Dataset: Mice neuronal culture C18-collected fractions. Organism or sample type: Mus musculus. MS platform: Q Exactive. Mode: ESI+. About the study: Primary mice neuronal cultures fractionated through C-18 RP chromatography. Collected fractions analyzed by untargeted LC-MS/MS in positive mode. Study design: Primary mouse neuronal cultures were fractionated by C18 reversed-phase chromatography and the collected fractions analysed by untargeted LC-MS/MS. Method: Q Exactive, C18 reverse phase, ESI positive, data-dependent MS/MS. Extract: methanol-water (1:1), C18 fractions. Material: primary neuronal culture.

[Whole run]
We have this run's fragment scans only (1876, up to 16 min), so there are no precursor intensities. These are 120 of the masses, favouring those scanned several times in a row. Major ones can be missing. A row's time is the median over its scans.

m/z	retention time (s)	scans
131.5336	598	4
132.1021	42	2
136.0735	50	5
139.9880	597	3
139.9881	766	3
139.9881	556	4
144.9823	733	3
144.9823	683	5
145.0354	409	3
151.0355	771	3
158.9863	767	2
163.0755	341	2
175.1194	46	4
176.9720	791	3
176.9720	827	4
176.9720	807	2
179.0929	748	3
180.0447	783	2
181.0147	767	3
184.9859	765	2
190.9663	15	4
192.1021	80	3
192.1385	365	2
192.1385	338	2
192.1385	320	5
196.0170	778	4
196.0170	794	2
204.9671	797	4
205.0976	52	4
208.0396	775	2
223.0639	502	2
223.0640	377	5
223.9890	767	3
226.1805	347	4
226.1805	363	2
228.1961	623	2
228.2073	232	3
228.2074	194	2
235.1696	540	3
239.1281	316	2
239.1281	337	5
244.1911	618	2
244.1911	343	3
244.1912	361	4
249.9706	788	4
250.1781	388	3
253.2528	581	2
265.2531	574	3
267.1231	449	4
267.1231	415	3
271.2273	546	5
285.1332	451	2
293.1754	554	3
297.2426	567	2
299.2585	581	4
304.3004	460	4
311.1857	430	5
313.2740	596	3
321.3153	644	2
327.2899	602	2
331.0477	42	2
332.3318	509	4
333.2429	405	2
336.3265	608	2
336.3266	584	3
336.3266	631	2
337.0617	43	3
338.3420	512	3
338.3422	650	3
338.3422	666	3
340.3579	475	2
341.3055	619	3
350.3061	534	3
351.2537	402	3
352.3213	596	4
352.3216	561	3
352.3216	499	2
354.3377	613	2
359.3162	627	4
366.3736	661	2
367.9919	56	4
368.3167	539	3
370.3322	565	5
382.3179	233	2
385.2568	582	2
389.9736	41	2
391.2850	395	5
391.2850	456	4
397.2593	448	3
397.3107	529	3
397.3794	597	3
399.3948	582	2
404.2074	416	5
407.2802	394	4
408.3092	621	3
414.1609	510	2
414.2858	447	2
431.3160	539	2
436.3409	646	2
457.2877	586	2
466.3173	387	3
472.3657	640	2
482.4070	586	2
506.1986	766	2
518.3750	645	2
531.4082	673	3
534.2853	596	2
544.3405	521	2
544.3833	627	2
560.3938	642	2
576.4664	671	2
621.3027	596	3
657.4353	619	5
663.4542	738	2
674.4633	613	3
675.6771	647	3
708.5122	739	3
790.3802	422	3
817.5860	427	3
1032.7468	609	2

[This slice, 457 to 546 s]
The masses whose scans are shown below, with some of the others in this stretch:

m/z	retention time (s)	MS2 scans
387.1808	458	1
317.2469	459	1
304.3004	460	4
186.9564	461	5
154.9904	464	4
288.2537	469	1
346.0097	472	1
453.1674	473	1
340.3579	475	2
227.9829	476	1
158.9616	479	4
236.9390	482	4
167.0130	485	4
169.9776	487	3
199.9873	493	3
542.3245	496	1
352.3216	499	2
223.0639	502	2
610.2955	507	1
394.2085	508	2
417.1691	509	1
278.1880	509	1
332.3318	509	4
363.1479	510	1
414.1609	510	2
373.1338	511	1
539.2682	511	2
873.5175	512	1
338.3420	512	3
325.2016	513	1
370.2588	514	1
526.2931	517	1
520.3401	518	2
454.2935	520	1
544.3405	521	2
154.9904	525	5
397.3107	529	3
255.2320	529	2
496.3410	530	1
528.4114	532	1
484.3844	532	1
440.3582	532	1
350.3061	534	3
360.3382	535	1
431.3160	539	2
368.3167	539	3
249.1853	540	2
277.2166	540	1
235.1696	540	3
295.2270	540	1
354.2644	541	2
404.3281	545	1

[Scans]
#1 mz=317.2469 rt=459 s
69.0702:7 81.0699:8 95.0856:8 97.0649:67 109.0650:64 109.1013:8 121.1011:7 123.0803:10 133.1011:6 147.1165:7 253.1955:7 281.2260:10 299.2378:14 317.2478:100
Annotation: Tentatively 20-hydroxypregn-4-en-3-one, CC(O)C1CCC2C3CCC4=CC(=O)CCC4(C)C3CCC12C (C21H32O2, [M+H]+). Class: Steroids and steroid derivatives.
Fragment ions: 69.0702 = C5H9+; 81.0699 = C6H9+; 95.0856 = C7H11+; 97.0649 = C6H9O+; 109.0650 = C7H9O+; 109.1013 = C8H13+; 121.1011 = C9H13+ loss of C12H20O2; 123.0803 = C8H11O+ loss of C13H22O; 133.1011 = C10H13+ loss of C11H20O2; 147.1165 = C11H15+ loss of C10H18O2; 253.1955 = C19H25+; 281.2260 = C21H29+ loss of 2 H2O; 299.2378 = C21H31O+ loss of H2O; 317.2478 = precursor
Structure candidates for C21H32O2 [M+H]+, most likely first: 20-hydroxypregn-4-en-3-one, CC(O)C1CCC2C3CCC4=CC(=O)CCC4(C)C3CCC12C 56%; Calusterone, CC1CC2=CC(=O)CCC2(C)C2CCC3(C)C(CCC3(C)O)C12 7%; CC1CC2=CC(=O)CCC2(C)C2CCC3(C)C(O)CCC3C12C 4%; something else 33%

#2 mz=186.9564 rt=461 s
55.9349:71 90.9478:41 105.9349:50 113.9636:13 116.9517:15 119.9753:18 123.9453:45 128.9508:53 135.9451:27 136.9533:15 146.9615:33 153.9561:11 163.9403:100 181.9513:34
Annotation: Reads as inorganic or metal-containing ion.

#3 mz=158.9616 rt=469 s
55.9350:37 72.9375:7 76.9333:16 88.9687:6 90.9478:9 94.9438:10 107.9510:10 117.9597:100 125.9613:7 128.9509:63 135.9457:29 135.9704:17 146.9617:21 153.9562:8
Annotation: Reads as salt cluster ion.

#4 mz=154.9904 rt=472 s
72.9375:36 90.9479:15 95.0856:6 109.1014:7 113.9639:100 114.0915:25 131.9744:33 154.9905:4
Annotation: Reads as iron adduct ion (FeC4H7N2O+).

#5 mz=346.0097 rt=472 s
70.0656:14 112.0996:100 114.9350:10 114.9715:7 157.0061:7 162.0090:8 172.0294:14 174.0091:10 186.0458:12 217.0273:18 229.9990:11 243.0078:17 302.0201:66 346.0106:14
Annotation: Losses from the precursor: CO2 to 302.0201. By mass alone: 70.0656 C4H8N+.

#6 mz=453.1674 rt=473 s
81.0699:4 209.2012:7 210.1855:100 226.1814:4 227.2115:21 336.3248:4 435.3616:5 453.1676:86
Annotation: Ranked ion formulas (unconfirmed): C19H30N2NaO7S+ 0.19.

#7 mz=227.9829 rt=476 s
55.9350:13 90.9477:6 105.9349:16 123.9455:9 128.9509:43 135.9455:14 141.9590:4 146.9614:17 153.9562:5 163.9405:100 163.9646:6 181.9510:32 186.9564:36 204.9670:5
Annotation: Reads as inorganic or metal-containing ion.

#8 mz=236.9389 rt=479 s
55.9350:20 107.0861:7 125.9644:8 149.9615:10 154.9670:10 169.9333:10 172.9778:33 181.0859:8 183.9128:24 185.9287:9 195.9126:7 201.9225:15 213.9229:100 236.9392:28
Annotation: Reads as inorganic or metal-containing ion.

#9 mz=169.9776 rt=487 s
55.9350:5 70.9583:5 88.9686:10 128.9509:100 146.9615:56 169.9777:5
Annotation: Reads as inorganic or metal-containing ion.

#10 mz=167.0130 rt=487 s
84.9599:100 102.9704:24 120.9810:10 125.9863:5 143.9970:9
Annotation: Reads as inorganic or metal-containing ion.

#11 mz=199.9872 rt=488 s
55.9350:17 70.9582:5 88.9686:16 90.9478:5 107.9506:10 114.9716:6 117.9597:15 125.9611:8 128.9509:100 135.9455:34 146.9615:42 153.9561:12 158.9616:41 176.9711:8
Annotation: Reads as inorganic or metal-containing ion.

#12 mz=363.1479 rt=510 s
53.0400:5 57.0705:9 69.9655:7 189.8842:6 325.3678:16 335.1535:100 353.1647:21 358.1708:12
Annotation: Losses from the precursor: CO to 335.1535. By mass alone: 57.0705 C4H9+. Ranked ion formulas (unconfirmed): C16H27O7S+ 0.22.

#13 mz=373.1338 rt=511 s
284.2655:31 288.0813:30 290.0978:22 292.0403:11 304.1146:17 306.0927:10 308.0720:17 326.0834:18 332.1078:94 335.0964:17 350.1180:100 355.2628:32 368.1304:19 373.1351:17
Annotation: No annotation.

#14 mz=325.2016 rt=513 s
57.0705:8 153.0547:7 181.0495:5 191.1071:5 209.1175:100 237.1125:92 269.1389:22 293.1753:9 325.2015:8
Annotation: Best ion formula, uncertain: C18H29O5+.
Fragment ions: 57.0705 = C4H9+; 153.0547 = C8H9O3+ loss of C10H20O2; 181.0495 = C9H9O4+ loss of C9H20O; 191.1071 = C12H15O2+ loss of C6H14O3; 209.1175 = C12H17O3+ loss of C6H12O2; 237.1125 = C13H17O4+ loss of C5H12O; 269.1389 = C14H21O5+ loss of C4H8; 293.1753 = C17H25O4+ loss of CH4O; 325.2015 = precursor

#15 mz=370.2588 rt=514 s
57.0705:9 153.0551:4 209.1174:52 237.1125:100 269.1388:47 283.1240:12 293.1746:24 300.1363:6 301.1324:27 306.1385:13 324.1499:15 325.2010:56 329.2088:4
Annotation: Losses from the precursor: C2H7N to 325.2010. Ranked ion formulas (unconfirmed): C20H36NO5+ 0.52. Under C20H36NO5+: fragments: 325.2010 C18H29O5+, 293.1746 C17H25O4+, 269.1388 C14H21O5+, 209.1174 C12H17O3+, 153.0551 C8H9O3+, 57.0705 C4H9+.

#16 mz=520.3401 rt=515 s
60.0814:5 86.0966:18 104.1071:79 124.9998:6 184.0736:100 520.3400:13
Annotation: LPC 18:2, C26H50NO7P, [M+H]+; lysophosphatidylcholine by its class-specific fragments.
Fragment ions: 60.0814 = C3H10N+; 86.0966 = C5H12N+; 104.1071 = C5H14NO+; 124.9998 = C2H6O4P+; 184.0736 = C5H15NO4P+; 520.3400 = precursor

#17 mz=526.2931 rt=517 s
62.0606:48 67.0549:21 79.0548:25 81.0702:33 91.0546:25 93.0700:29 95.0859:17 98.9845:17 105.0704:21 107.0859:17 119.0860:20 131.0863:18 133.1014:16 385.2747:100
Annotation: lysophosphatidylethanolamine; LPE 22:6; C27H44NO7P; [M+H]+.
Fragment ions: 62.0606 = C2H8NO+; 67.0549 = C5H7+; 79.0548 = C6H7+; 81.0702 = C6H9+; 91.0546 = C7H7+; 93.0700 = C7H9+; 95.0859 = C7H11+; 98.9845 = H4O4P+; 105.0704 = C8H9+; 107.0859 = C8H11+; 119.0860 = C9H11+; 131.0863 = C10H11+; 133.1014 = C10H13+; 385.2747 = C25H37O3+ loss of C2H8NO4P

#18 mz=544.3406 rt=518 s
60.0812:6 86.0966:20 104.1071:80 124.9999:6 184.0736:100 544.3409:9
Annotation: [M+H]+ of LPC 20:4, C28H50NO7P (rule-based lipid annotation). Double-bond position and branching are not determined.
Fragment ions: 60.0812 = C3H10N+; 86.0966 = C5H12N+; 104.1071 = C5H14NO+; 124.9999 = C2H6O4P+; 184.0736 = C5H15NO4P+; 544.3409 = precursor

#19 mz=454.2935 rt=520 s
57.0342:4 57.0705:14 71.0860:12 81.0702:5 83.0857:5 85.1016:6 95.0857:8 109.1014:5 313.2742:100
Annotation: Level 3: LPE 16:0 | C21H44NO7P | [M+H]+.
Fragment ions: 57.0342 = C3H5O+; 57.0705 = C4H9+; 71.0860 = C5H11+; 81.0702 = C6H9+; 83.0857 = C6H11+; 85.1016 = C6H13+; 95.0857 = C7H11+; 109.1014 = C8H13+; 313.2742 = C19H37O3+ loss of C2H8NO4P

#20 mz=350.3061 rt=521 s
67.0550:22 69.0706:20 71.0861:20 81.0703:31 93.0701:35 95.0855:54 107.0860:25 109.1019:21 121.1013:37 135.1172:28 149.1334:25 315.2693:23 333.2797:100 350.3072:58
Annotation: Composition C22H40NO2+; not identified further.
Fragment ions: 67.0550 = C5H7+; 69.0706 = C5H9+; 71.0861 = C5H11+; 81.0703 = C6H9+; 93.0701 = C7H9+; 95.0855 = C7H11+; 107.0860 = C8H11+; 109.1019 = C8H13+; 121.1013 = C9H13+; 135.1172 = C10H15+; 149.1334 = C11H17+; 315.2693 = C22H35O+ loss of H2O + NH3; 333.2797 = C22H37O2+ loss of NH3; 350.3072 = precursor

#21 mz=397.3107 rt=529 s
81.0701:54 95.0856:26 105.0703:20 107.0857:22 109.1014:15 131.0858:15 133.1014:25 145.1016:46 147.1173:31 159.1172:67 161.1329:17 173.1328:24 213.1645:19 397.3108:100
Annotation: Composition C27H41O2+; not identified further. Class: Steroids and steroid derivatives.
Fragment ions: 81.0701 = C6H9+; 95.0856 = C7H11+; 105.0703 = C8H9+; 107.0857 = C8H11+; 109.1014 = C8H13+; 131.0858 = C10H11+; 133.1014 = C10H13+; 145.1016 = C11H13+; 147.1173 = C11H15+; 159.1172 = C12H15+; 161.1329 = C12H17+; 173.1328 = C13H17+; 213.1645 = C16H21+ loss of C11H20O2; 397.3108 = precursor
Structure candidates, most likely first: 3beta,7alpha-Dihydroxy-5-cholestenoate, CC(CCCC(C)C1CCC2C3C(O)C=C4CC(O)CCC4(C)C3CCC12C)C(=O)O as [M+H-2H2O]+ 22%; CC(CCCC(C)C1CCC2C3C=CC4=CC(O)CCC4(C)C3CCC12C)C(=O)O as [M+H-H2O]+ 4%; 3beta,4beta-dihydroxycholest-5-en-26-oate, CC(CCCC(C)C1CCC2C3CC=C4C(O)C(O)CCC4(C)C3CCC12C)C(=O)O as [M+H-2H2O]+ 4%; something else 70%

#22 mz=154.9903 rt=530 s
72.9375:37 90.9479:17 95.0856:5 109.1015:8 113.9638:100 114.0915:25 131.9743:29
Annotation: Reads as iron adduct ion (FeC4H7N2O+).

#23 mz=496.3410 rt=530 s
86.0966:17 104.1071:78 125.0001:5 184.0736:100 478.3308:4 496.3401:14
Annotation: Level 3: LPC 16:0 | C24H50NO7P | [M+H]+. The spectrum gives chain length, not branching or attachment site.
Fragment ions: 86.0966 = C5H12N+; 104.1071 = C5H14NO+; 125.0001 = C2H6O4P+; 184.0736 = C5H15NO4P+; 478.3308 = C24H49NO6P+ loss of H2O; 496.3401 = precursor

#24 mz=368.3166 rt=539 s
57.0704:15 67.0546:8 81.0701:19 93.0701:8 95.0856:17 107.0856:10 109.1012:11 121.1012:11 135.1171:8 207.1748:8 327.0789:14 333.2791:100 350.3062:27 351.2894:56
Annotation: Composition C22H42NO3+; not identified further.
Fragment ions: 57.0704 = C4H9+; 67.0546 = C5H7+; 81.0701 = C6H9+; 93.0701 = C7H9+; 95.0856 = C7H11+; 107.0856 = C8H11+; 109.1012 = C8H13+; 121.1012 = C9H13+; 135.1171 = C10H15+; 207.1748 = C14H23O+ loss of C8H19NO2; 333.2791 = C22H37O2+ loss of H2O + NH3; 350.3062 = C22H40NO2+ loss of H2O; 351.2894 = C22H39O3+ loss of NH3

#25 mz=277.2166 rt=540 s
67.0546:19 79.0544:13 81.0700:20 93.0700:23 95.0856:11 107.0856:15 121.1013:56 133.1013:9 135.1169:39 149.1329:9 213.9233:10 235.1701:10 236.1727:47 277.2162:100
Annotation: Composition C18H29O2+; not identified further.
Fragment ions: 67.0546 = C5H7+; 79.0544 = C6H7+ loss of C12H22O2; 81.0700 = C6H9+ loss of C12H20O2; 93.0700 = C7H9+ loss of C11H20O2; 95.0856 = C7H11+ loss of C11H18O2; 107.0856 = C8H11+ loss of C10H18O2; 121.1013 = C9H13+ loss of C9H16O2; 133.1013 = C10H13+ loss of C8H16O2; 135.1169 = C10H15+ loss of C8H14O2; 149.1329 = C11H17+ loss of C7H12O2; 235.1701 = C15H23O2+ loss of C3H6; 277.2162 = precursor

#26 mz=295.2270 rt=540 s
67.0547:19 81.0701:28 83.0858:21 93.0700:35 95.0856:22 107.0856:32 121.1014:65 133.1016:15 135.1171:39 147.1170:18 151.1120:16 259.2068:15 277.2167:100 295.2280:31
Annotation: Composition C18H31O3+; not identified further.
Fragment ions: 67.0547 = C5H7+; 81.0701 = C6H9+; 83.0858 = C6H11+; 93.0700 = C7H9+; 95.0856 = C7H11+; 107.0856 = C8H11+ loss of C10H20O3; 121.1014 = C9H13+ loss of C9H18O3; 133.1016 = C10H13+ loss of C8H18O3; 135.1171 = C10H15+ loss of C8H16O3; 147.1170 = C11H15+ loss of C7H16O3; 151.1120 = C10H15O+ loss of C8H16O2; 259.2068 = C18H27O+ loss of 2 H2O; 277.2167 = C18H29O2+ loss of H2O; 295.2280 = precursor

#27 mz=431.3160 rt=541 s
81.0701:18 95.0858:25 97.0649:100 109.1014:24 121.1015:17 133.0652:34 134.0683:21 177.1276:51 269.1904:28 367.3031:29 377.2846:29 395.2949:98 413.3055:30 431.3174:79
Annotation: Level 3: C27H42O4 | [M+H]+ | CC(CCCC(C)C1CCC2C3C(O)CC4=CC(=O)CCC4(C)C3CCC12C)C(=O)O or isomer The isomer CC(CCCC(C)C1CCC2C3C(O)C=C4CC(=O)CCC4(C)C3CCC12C)C(=O)O fits about as well.
Fragment ions: 81.0701 = C6H9+; 95.0858 = C7H11+; 97.0649 = C6H9O+; 109.1014 = C8H13+; 121.1015 = C9H13+; 177.1276 = C12H17O+; 269.1904 = C19H25O+ loss of C8H18O3; 377.2846 = C27H37O+ loss of 3 H2O; 395.2949 = C27H39O2+ loss of 2 H2O; 413.3055 = C27H41O3+ loss of H2O; 431.3174 = precursor

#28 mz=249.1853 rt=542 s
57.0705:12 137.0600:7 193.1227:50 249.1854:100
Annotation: Composition C16H25O2+; not identified further.
Fragment ions: 57.0705 = C4H9+ loss of C12H16O2; 137.0600 = C8H9O2+ loss of C8H16; 193.1227 = C12H17O2+ loss of C4H8; 249.1854 = precursor

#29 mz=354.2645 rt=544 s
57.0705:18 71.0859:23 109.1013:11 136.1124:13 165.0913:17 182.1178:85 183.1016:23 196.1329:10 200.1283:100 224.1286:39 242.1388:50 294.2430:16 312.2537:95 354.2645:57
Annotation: Composition C20H36NO4+; not identified further.
Fragment ions: 57.0705 = C4H9+; 71.0859 = C5H11+; 109.1013 = C8H13+; 136.1124 = C9H14N+; 165.0913 = C10H13O2+ loss of C10H23NO2; 182.1178 = C10H16NO2+ loss of C10H20O2; 183.1016 = C10H15O3+ loss of C10H21NO; 196.1329 = C11H18NO2+ loss of C9H18O2; 200.1283 = C10H18NO3+ loss of C10H18O; 224.1286 = C12H18NO3+ loss of C8H18O; 242.1388 = C12H20NO4+ loss of C8H16; 294.2430 = C18H32NO2+ loss of C2H4O2; 312.2537 = C18H34NO3+ loss of C2H2O; 354.2645 = precursor

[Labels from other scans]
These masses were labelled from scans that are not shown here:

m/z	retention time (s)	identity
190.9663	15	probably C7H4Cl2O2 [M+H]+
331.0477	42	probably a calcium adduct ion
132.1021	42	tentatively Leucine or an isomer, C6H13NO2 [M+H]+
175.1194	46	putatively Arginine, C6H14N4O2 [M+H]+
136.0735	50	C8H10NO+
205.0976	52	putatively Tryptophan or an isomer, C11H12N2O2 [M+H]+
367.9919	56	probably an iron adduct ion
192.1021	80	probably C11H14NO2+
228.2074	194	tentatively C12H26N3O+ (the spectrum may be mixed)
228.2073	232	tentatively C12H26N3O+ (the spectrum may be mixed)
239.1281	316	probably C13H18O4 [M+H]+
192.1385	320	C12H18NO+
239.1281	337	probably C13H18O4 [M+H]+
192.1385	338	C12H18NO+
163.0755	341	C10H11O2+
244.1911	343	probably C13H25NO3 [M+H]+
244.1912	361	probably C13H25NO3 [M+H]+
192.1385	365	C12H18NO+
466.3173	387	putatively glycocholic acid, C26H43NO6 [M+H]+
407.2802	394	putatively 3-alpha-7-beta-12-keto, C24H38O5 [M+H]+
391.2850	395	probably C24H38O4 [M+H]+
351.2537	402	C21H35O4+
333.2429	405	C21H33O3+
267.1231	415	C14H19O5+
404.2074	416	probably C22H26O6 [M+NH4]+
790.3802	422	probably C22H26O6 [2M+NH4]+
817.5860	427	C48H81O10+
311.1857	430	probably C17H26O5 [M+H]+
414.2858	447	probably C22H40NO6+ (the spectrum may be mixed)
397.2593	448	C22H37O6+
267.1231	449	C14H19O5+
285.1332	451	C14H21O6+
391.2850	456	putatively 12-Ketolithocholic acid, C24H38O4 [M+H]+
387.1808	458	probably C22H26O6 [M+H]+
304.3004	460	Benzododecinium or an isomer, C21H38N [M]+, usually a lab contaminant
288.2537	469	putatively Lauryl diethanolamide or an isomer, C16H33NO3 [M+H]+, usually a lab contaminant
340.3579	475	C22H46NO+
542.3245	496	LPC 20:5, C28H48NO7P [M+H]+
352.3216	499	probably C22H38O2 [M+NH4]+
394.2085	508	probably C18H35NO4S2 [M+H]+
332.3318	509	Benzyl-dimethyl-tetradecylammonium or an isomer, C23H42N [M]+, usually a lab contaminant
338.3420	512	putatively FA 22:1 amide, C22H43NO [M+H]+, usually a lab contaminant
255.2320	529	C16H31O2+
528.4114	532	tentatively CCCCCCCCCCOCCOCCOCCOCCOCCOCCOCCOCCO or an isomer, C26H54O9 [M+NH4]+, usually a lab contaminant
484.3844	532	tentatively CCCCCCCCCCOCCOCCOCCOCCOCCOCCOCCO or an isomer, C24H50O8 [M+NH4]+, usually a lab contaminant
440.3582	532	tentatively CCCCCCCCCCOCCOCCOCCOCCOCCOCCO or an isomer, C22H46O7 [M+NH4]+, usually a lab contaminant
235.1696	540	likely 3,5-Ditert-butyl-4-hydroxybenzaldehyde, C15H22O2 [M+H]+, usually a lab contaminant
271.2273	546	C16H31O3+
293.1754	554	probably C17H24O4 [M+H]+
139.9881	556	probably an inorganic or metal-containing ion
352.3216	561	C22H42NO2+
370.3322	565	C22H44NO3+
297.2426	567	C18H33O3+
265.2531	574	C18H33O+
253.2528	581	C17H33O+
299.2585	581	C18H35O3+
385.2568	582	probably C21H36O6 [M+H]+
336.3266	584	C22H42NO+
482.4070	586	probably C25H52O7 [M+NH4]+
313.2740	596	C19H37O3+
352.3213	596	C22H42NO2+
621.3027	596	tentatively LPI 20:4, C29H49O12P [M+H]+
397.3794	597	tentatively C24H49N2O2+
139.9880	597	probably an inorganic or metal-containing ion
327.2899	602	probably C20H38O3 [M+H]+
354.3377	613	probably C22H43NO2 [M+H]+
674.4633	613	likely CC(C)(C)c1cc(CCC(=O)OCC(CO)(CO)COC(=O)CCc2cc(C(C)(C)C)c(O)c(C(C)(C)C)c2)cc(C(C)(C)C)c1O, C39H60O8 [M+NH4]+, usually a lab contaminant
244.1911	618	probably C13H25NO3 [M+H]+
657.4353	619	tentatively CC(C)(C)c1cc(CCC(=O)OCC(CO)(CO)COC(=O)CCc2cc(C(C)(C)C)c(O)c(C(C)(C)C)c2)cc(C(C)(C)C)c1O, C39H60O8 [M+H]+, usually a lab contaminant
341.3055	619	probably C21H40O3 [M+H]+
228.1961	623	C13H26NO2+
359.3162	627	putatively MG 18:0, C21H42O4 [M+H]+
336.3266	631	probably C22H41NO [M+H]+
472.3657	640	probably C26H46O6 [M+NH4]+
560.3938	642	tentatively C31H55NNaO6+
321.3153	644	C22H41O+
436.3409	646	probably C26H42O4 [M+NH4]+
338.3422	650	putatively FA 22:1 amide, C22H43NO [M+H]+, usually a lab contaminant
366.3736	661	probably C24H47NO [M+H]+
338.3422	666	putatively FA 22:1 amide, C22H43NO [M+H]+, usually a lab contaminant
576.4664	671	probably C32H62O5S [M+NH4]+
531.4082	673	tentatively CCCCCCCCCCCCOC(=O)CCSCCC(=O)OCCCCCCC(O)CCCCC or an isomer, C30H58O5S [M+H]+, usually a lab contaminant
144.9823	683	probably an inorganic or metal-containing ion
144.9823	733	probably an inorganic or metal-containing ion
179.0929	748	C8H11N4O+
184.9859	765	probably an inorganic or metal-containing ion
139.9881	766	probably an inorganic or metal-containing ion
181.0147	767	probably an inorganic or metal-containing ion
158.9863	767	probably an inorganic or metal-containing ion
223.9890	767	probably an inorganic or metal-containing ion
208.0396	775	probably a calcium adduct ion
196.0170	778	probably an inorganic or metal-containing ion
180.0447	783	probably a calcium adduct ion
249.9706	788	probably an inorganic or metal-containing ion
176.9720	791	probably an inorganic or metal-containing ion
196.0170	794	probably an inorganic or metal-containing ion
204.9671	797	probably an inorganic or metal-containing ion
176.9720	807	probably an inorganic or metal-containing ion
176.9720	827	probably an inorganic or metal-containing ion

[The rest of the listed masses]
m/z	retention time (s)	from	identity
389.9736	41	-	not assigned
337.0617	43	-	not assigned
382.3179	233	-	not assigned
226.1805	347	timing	probably [M+H-H2O]+ of the molecule that gives 244.1911 (C13H25NO3)
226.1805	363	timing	probably [M+H-H2O]+ of the molecule that gives 244.1912 (C13H25NO3)
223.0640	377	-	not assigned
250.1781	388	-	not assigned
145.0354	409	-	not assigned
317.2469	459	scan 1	tentatively 20-hydroxypregn-4-en-3-one, C21H32O2 [M+H]+
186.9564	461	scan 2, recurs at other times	probably an inorganic or metal-containing ion (perhaps background, or a peak's tail)
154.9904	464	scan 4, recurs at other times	probably an iron adduct ion (perhaps background, or a peak's tail)
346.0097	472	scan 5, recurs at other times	not assigned (perhaps background, or a peak's tail)
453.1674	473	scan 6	not assigned
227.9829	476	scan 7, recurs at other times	probably an inorganic or metal-containing ion (perhaps background, or a peak's tail)
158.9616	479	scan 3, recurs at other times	probably a salt cluster ion (perhaps background, or a peak's tail)
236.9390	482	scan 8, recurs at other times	probably an inorganic or metal-containing ion (perhaps background, or a peak's tail)
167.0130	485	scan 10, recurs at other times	probably an inorganic or metal-containing ion (perhaps background, or a peak's tail)
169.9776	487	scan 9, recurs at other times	probably an inorganic or metal-containing ion (perhaps background, or a peak's tail)
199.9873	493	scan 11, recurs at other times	probably an inorganic or metal-containing ion (perhaps background, or a peak's tail)
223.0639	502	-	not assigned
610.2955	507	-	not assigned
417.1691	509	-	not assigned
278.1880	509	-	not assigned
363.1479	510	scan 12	not assigned
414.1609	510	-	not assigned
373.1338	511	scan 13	not assigned
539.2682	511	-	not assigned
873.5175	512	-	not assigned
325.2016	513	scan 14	tentatively C18H29O5+
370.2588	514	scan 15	not assigned
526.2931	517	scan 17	LPE 22:6, C27H44NO7P [M+H]+
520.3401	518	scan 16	LPC 18:2, C26H50NO7P [M+H]+
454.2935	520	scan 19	LPE 16:0, C21H44NO7P [M+H]+
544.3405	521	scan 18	LPC 20:4, C28H50NO7P [M+H]+
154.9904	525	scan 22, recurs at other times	probably an iron adduct ion (perhaps background, or a peak's tail)
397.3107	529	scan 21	C27H41O2+
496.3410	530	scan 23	LPC 16:0, C24H50NO7P [M+H]+
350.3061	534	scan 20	C22H40NO2+
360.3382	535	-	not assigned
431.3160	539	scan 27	tentatively CC(CCCC(C)C1CCC2C3C(O)CC4=CC(=O)CCC4(C)C3CCC12C)C(=O)O or an isomer, C27H42O4 [M+H]+
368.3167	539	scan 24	C22H42NO3+
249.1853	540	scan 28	C16H25O2+
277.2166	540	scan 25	C18H29O2+
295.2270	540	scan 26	C18H31O3+
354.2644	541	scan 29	C20H36NO4+
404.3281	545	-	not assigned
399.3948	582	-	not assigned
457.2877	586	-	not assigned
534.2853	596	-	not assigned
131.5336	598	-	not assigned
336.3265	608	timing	probably [M+H-H2O]+ of the molecule that gives 354.3377 (C22H43NO2)
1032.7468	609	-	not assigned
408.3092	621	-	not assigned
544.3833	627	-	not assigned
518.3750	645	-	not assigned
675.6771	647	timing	probably [2M+H]+ of the molecule that gives 338.3422 (putatively FA 22:1 amide), usually a lab contaminant
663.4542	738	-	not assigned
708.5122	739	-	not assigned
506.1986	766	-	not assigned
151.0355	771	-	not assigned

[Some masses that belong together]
- At 343 s, 2 masses probably come from one molecule, C13H25NO3: 244.1911 [M+H]+ and 226.1805 [M+H-H2O]+.
- At 361 s, 2 masses probably come from one molecule, C13H25NO3: 244.1912 [M+H]+ and 226.1805 [M+H-H2O]+.
- At 613 s, 2 masses probably come from one molecule, C22H43NO2: 354.3377 [M+H]+ and 336.3265 [M+H-H2O]+.
- At 650 s, 2 masses probably come from one molecule, putatively FA 22:1 amide (C22H43NO), usually a lab contaminant: 338.3422 [M+H]+ and 675.6771 [2M+H]+.